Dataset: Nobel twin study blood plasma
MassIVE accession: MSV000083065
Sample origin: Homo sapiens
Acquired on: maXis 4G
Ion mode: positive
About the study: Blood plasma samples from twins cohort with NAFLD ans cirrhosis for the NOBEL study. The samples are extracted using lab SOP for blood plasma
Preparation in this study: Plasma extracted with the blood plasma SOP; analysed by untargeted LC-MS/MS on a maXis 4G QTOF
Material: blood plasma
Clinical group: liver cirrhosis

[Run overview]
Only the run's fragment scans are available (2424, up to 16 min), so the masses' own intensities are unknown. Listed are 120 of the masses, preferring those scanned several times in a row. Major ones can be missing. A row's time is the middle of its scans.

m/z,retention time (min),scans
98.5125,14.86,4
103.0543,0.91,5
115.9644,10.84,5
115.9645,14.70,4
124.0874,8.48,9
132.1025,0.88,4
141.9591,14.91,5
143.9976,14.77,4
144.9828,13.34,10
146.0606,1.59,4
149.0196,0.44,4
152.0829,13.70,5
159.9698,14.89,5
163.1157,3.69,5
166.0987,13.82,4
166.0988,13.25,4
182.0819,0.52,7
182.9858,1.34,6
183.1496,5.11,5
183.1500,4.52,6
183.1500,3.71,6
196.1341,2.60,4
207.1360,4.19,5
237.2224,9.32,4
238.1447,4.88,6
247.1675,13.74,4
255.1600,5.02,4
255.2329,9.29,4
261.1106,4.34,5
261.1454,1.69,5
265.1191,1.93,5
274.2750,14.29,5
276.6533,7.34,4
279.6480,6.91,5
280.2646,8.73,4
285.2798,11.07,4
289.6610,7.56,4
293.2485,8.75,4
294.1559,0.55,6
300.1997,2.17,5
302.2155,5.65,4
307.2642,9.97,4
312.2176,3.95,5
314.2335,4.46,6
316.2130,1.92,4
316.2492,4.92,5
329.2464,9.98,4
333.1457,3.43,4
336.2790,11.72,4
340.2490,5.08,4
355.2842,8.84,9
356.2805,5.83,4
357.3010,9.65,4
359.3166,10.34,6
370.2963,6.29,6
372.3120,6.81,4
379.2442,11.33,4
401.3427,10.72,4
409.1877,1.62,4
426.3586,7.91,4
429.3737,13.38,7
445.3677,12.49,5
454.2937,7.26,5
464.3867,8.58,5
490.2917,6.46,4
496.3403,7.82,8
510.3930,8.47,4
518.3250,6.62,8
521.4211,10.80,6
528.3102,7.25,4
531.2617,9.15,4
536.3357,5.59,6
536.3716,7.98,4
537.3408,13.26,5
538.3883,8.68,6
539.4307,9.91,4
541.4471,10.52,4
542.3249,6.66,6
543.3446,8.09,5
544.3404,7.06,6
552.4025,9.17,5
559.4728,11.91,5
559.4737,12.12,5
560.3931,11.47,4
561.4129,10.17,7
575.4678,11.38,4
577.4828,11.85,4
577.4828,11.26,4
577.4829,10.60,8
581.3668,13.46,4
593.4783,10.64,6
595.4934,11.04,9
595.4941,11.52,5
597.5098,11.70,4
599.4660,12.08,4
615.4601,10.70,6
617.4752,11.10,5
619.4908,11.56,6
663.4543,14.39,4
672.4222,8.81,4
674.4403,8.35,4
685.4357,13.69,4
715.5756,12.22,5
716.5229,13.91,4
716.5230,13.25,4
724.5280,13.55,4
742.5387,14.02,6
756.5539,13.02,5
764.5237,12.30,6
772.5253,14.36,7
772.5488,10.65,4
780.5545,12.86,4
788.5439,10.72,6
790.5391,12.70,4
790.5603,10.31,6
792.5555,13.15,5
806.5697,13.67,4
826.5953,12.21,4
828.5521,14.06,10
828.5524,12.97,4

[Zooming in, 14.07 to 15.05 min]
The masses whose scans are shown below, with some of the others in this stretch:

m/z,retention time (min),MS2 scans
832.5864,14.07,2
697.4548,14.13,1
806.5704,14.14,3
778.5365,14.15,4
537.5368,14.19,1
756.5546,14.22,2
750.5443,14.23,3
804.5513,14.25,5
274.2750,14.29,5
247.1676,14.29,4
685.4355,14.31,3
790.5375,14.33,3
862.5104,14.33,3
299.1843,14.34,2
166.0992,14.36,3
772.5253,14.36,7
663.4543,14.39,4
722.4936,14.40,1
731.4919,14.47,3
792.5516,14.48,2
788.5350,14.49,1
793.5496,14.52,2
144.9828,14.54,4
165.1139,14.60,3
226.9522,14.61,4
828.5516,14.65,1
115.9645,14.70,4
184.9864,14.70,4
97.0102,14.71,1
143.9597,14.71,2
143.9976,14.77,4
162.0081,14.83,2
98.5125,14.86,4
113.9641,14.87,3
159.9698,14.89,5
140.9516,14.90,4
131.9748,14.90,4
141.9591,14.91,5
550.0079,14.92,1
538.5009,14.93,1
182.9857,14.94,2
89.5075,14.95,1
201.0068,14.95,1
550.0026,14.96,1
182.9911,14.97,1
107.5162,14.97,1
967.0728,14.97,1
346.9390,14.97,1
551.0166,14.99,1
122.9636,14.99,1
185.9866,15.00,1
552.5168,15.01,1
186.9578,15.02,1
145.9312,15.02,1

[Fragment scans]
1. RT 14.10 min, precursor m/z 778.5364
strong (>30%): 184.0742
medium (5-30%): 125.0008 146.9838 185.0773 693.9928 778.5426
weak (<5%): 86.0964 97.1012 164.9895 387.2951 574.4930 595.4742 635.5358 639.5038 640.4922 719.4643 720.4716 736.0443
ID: [M+H]+ of PC 36:6, C44H76NO8P.
Peak assignments: m/z 778.5426 C44H77NO8P+ precursor | m/z 184.0742 C5H15NO4P+ | m/z 146.9838 C4H4O4P+ | m/z 125.0008 C2H6O4P+

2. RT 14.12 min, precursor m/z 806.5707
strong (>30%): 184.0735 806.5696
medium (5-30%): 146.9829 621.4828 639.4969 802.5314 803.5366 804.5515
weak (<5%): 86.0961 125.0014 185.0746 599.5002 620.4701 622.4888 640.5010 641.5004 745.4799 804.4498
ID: Likely formula C46H80NO8P ([M+H]+, ion C46H81NO8P+). Likely class: Glycerophospholipids.
Peak assignments: m/z 806.5696 C46H81NO8P+ precursor | m/z 184.0735 C5H15NO4P+

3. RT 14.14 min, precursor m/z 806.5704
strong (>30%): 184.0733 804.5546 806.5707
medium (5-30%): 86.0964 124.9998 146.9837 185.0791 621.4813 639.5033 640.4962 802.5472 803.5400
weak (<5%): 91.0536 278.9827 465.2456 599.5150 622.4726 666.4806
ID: Likely formula C46H80NO8P ([M+H]+, ion C46H81NO8P+). Likely class: Glycerophospholipids.
Peak assignments: m/z 806.5707 C46H81NO8P+ precursor | m/z 184.0733 C5H15NO4P+ | m/z 146.9837 C4H4O4P+ | m/z 124.9998 C2H6O4P+ | m/z 86.0964 C5H12N+

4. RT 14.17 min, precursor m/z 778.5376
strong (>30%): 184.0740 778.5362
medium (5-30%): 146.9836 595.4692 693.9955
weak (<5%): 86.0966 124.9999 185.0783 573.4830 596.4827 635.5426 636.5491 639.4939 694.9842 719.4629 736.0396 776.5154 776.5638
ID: [M+H]+ of PC 36:6, C44H76NO8P.
Peak assignments: m/z 778.5362 C44H77NO8P+ precursor | m/z 719.4629 C41H68O8P+ | m/z 595.4692 C32H68O7P+ | m/z 184.0740 C5H15NO4P+ | m/z 146.9836 C4H4O4P+

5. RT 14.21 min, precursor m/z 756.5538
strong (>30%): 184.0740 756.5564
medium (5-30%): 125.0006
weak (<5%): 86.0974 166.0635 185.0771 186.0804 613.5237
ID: Fragments are those of a phosphatidylcholine. Mass fits PC 34:3, C42H78NO8P, as [M+H]+. Sum composition; the individual chains are not resolved.
Peak assignments: m/z 756.5564 C42H79NO8P+ precursor | m/z 184.0740 C5H15NO4P+ | m/z 125.0006 C2H6O4P+

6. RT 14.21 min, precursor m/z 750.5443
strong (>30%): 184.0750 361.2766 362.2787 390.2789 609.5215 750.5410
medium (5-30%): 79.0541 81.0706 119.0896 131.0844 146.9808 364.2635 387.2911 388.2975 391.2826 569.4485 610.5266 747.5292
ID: Composition C43H77NO7P+; not identified further.

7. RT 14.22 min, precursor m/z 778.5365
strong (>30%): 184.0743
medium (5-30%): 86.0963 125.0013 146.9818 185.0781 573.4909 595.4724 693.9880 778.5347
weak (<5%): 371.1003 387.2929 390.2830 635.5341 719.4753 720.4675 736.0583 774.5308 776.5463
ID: Elutes with scan 5, and together they fit one molecule, C42H78NO8P, as [M+H]+ there and [M+Na]+ here. From this scan alone: [M+H]+ of PC 36:6, C44H76NO8P.
Peak assignments: m/z 778.5347 C44H77NO8P+ precursor | m/z 573.4909 C37H65O4+ | m/z 184.0743 C5H15NO4P+ | m/z 86.0963 C5H12N+

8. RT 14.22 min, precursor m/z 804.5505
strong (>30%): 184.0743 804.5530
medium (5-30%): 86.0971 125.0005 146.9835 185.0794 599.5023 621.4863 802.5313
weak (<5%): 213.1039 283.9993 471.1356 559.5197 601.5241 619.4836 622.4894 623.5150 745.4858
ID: Likely formula C46H78NO8P ([M+H]+, ion C46H79NO8P+). Likely class: Glycerophospholipids. A better scan would help confirm this.
Peak assignments: m/z 804.5530 C46H79NO8P+ precursor | m/z 745.4858 C43H70O8P+ | m/z 599.5023 C39H67O4+ | m/z 184.0743 C5H15NO4P+ | m/z 125.0005 C2H6O4P+ | m/z 86.0971 C5H12N+

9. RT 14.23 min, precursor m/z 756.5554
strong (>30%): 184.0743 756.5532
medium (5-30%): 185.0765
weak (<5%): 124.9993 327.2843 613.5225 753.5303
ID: Fragments are those of a phosphatidylcholine. Mass fits PC 34:3, C42H78NO8P, as [M+H]+. Only the total of carbons and double bonds is known.
Peak assignments: m/z 756.5532 C42H79NO8P+ precursor | m/z 184.0743 C5H15NO4P+ | m/z 124.9993 C2H6O4P+

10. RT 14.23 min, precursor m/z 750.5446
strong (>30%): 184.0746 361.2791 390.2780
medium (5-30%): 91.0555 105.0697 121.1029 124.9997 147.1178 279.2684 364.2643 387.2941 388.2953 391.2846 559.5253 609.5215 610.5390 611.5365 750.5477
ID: Composition C43H77NO7P+; not identified further. Likely class: Glycerophospholipids.
Peak assignments: m/z 750.5477 C43H77NO7P+ precursor | m/z 391.2846 C24H39O4+ | m/z 387.2941 C28H37N+• | m/z 364.2643 C25H34NO+ | m/z 361.2791 C26H35N+• | m/z 279.2684 C19H35O+ | m/z 184.0746 C5H15NO4P+ | m/z 147.1178 C11H15+ | m/z 124.9997 C2H6O4P+ | m/z 105.0697 C8H9+ | m/z 91.0555 C7H7+

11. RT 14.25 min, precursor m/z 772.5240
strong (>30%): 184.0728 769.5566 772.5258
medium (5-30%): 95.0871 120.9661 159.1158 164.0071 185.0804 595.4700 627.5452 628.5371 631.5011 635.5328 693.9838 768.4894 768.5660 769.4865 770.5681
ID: Tentative composition C45H75NO7P+. A better scan would help confirm this.
Peak assignments: m/z 772.5258 C45H75NO7P+ precursor | m/z 595.4700 C32H68O7P+ | m/z 185.0804 C9H13O4+

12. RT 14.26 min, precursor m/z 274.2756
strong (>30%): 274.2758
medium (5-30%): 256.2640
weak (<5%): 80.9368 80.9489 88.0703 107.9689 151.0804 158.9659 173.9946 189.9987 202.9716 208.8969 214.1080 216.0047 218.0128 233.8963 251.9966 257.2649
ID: Tentative composition C16H36NO2+.

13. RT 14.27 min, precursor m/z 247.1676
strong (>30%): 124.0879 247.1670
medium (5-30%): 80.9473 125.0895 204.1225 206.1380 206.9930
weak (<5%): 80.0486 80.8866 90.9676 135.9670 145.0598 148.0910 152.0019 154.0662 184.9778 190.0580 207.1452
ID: Composition C12H19N6+; not identified further. A better scan would help confirm this.
Peak assignments: m/z 247.1670 C12H19N6+ precursor | m/z 124.0879 C6H10N3+

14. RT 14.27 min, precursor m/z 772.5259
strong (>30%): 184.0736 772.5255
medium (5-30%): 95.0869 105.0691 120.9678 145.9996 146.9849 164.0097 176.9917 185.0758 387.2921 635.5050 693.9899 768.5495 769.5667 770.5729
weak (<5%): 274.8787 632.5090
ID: Tentative composition C45H75NO7P+. A better scan would help confirm this.
Peak assignments: m/z 772.5255 C45H75NO7P+ precursor | m/z 387.2921 C25H39O3+ | m/z 184.0736 C5H15NO4P+ | m/z 146.9849 C4H4O4P+ | m/z 145.9996 C4H5NO3P+

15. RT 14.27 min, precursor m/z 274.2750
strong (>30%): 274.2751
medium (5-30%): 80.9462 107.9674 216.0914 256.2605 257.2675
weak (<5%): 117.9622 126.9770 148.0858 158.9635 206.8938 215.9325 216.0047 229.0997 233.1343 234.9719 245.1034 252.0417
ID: Tentative composition C16H36NO2+. A better scan would help confirm this.

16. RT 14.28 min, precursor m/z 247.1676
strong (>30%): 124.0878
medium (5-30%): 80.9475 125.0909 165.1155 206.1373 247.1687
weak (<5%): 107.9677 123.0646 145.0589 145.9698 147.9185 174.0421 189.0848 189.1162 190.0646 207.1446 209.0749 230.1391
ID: Composition C12H19N6+; not identified further. A better scan would help confirm this.
Peak assignments: m/z 247.1687 C12H19N6+ precursor | m/z 124.0878 C6H10N3+

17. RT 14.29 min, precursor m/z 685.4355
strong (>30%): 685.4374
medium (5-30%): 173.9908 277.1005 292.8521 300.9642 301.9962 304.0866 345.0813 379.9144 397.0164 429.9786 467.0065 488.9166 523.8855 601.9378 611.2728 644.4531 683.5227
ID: Composition C42H63NaO4P+; not identified further. Another ion of the same compound would help confirm this.

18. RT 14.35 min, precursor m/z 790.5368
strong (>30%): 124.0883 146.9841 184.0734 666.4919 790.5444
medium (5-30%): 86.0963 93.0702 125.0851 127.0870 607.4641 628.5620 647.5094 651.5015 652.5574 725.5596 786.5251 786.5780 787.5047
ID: Tentative composition C45H77NO8P+. A better scan would help confirm this.
Peak assignments: m/z 790.5444 C45H77NO8P+ precursor | m/z 184.0734 C5H15NO4P+ | m/z 146.9841 C4H4O4P+ | m/z 93.0702 C7H9+ | m/z 86.0963 C5H12N+

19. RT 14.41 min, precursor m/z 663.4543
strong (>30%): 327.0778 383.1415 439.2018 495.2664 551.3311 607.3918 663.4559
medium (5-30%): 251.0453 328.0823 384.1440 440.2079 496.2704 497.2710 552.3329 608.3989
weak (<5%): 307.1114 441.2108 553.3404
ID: Neutral formula C42H63O4P ([M+H]+); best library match Tris(2,4-di-tert-butylphenyl)phosphate, SMILES CC(C)(C)c1ccc(OP(=O)(Oc2ccc(C(C)(C)C)cc2C(C)(C)C)Oc2ccc(C(C)(C)C)cc2C(C)(C)C)c(C(C)(C)C)c1. Class: Organic acids and derivatives / Organic phosphoric acids and derivatives.
Peak assignments: m/z 663.4559 C42H64O4P+ precursor | m/z 608.3989 C38H57O4P+• | m/z 607.3918 C38H56O4P+ | m/z 551.3311 C34H48O4P+ | m/z 495.2664 C30H40O4P+ | m/z 383.1415 C22H24O4P+ | m/z 327.0778 C18H16O4P+

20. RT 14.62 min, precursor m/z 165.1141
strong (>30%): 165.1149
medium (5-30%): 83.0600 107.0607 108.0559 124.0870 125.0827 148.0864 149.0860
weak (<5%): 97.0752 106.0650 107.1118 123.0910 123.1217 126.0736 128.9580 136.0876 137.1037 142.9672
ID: Composition C8H13N4+; not identified further.
Peak assignments: m/z 165.1149 C8H13N4+ precursor | m/z 148.0864 C8H10N3+ | m/z 136.0876 C7H10N3+ | m/z 125.0827 C5H9N4+ | m/z 124.0870 C6H10N3+ | m/z 108.0559 C5H6N3+ | m/z 107.0607 C6H7N2+ | m/z 106.0650 C7H8N+ | m/z 83.0600 C4H7N2+

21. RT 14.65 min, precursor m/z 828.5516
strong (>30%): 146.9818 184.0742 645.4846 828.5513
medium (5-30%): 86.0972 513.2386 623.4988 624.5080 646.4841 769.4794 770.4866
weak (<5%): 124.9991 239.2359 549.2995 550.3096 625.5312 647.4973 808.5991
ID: Composition C46H80NNaO8P+; not identified further. Likely class: Glycerophospholipids.
Peak assignments: m/z 828.5513 C46H80NNaO8P+ precursor | m/z 770.4866 C43H72NaO8P+• | m/z 769.4794 C43H71NaO8P+ | m/z 624.5080 C35H72NNaO4P+ | m/z 513.2386 C27H39NaO6P+ | m/z 146.9818 C2H5NaO4P+ | m/z 86.0972 C5H12N+

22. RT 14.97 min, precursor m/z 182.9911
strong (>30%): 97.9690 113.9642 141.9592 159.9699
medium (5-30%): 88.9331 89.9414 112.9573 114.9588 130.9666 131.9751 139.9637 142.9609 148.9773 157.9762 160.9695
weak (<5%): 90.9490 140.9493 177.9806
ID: Likely inorganic or metal-containing ion.

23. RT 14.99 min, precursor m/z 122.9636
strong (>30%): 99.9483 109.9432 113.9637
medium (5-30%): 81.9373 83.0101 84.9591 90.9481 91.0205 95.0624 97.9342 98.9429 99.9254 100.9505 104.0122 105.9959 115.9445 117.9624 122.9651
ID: Likely inorganic or metal-containing ion.

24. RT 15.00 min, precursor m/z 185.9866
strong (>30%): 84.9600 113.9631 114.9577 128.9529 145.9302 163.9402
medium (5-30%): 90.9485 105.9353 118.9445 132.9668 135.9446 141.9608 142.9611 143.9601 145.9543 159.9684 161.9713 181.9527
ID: Likely inorganic or metal-containing ion.

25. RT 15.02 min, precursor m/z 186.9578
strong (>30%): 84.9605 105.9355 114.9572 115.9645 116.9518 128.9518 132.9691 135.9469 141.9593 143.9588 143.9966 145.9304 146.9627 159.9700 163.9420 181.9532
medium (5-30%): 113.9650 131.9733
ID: Likely inorganic or metal-containing ion.

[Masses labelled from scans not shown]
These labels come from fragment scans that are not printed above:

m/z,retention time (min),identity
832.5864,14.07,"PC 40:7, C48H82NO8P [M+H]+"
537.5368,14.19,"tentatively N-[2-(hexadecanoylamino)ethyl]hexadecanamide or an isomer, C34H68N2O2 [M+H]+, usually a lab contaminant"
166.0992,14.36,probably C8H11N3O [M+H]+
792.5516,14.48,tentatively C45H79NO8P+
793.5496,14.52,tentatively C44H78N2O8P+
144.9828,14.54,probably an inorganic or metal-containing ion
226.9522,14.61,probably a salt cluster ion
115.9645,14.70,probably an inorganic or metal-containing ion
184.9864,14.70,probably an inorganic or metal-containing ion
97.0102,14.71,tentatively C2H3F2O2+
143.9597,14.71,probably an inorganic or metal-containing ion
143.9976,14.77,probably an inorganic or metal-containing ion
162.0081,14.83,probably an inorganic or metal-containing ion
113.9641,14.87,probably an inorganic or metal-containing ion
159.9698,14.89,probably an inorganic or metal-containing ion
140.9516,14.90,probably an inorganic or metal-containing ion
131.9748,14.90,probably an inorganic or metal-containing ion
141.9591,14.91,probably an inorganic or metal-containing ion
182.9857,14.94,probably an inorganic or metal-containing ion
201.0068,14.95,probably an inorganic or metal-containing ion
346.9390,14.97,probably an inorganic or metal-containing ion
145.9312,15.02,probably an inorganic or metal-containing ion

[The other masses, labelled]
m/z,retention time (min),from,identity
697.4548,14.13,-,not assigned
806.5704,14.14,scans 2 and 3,probably C46H80NO8P [M+H]+
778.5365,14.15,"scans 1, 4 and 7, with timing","PC 36:6, C44H76NO8P [M+H]+, though it may just be [M+Na]+ of the molecule that gives 756.5546 (PC 34:3)"
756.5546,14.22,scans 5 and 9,"PC 34:3, C42H78NO8P [M+H]+"
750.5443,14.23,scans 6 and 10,probably C43H77NO7P+
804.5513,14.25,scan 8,probably C46H78NO8P [M+H]+
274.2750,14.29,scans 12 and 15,tentatively C16H36NO2+
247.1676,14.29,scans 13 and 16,probably C12H19N6+
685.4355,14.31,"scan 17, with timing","probably [M+Na]+ of the molecule that gives 663.4543 (putatively Tris(2,4-di-tert-butylphenyl)phosphate), usually a lab contaminant"
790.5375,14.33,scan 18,tentatively C45H77NO8P+
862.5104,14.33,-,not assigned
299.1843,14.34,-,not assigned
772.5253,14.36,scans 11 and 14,tentatively C45H75NO7P+
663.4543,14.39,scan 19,"putatively Tris(2,4-di-tert-butylphenyl)phosphate, C42H63O4P [M+H]+, usually a lab contaminant"
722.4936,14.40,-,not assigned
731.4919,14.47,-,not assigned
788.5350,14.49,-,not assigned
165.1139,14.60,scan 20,C8H13N4+
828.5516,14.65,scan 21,C46H80NNaO8P+
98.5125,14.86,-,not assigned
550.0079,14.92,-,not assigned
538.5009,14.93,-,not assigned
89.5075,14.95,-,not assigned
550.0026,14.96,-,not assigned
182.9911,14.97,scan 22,probably an inorganic or metal-containing ion
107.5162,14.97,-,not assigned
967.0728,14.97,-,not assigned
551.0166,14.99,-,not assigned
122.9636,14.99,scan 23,probably an inorganic or metal-containing ion
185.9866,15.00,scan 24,probably an inorganic or metal-containing ion
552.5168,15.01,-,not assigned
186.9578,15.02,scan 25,probably an inorganic or metal-containing ion

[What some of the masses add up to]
- At 14.39 min, 2 masses probably come from one molecule, putatively Tris(2,4-di-tert-butylphenyl)phosphate (C42H63O4P), usually a lab contaminant: 663.4543 [M+H]+ and 685.4355 [M+Na]+.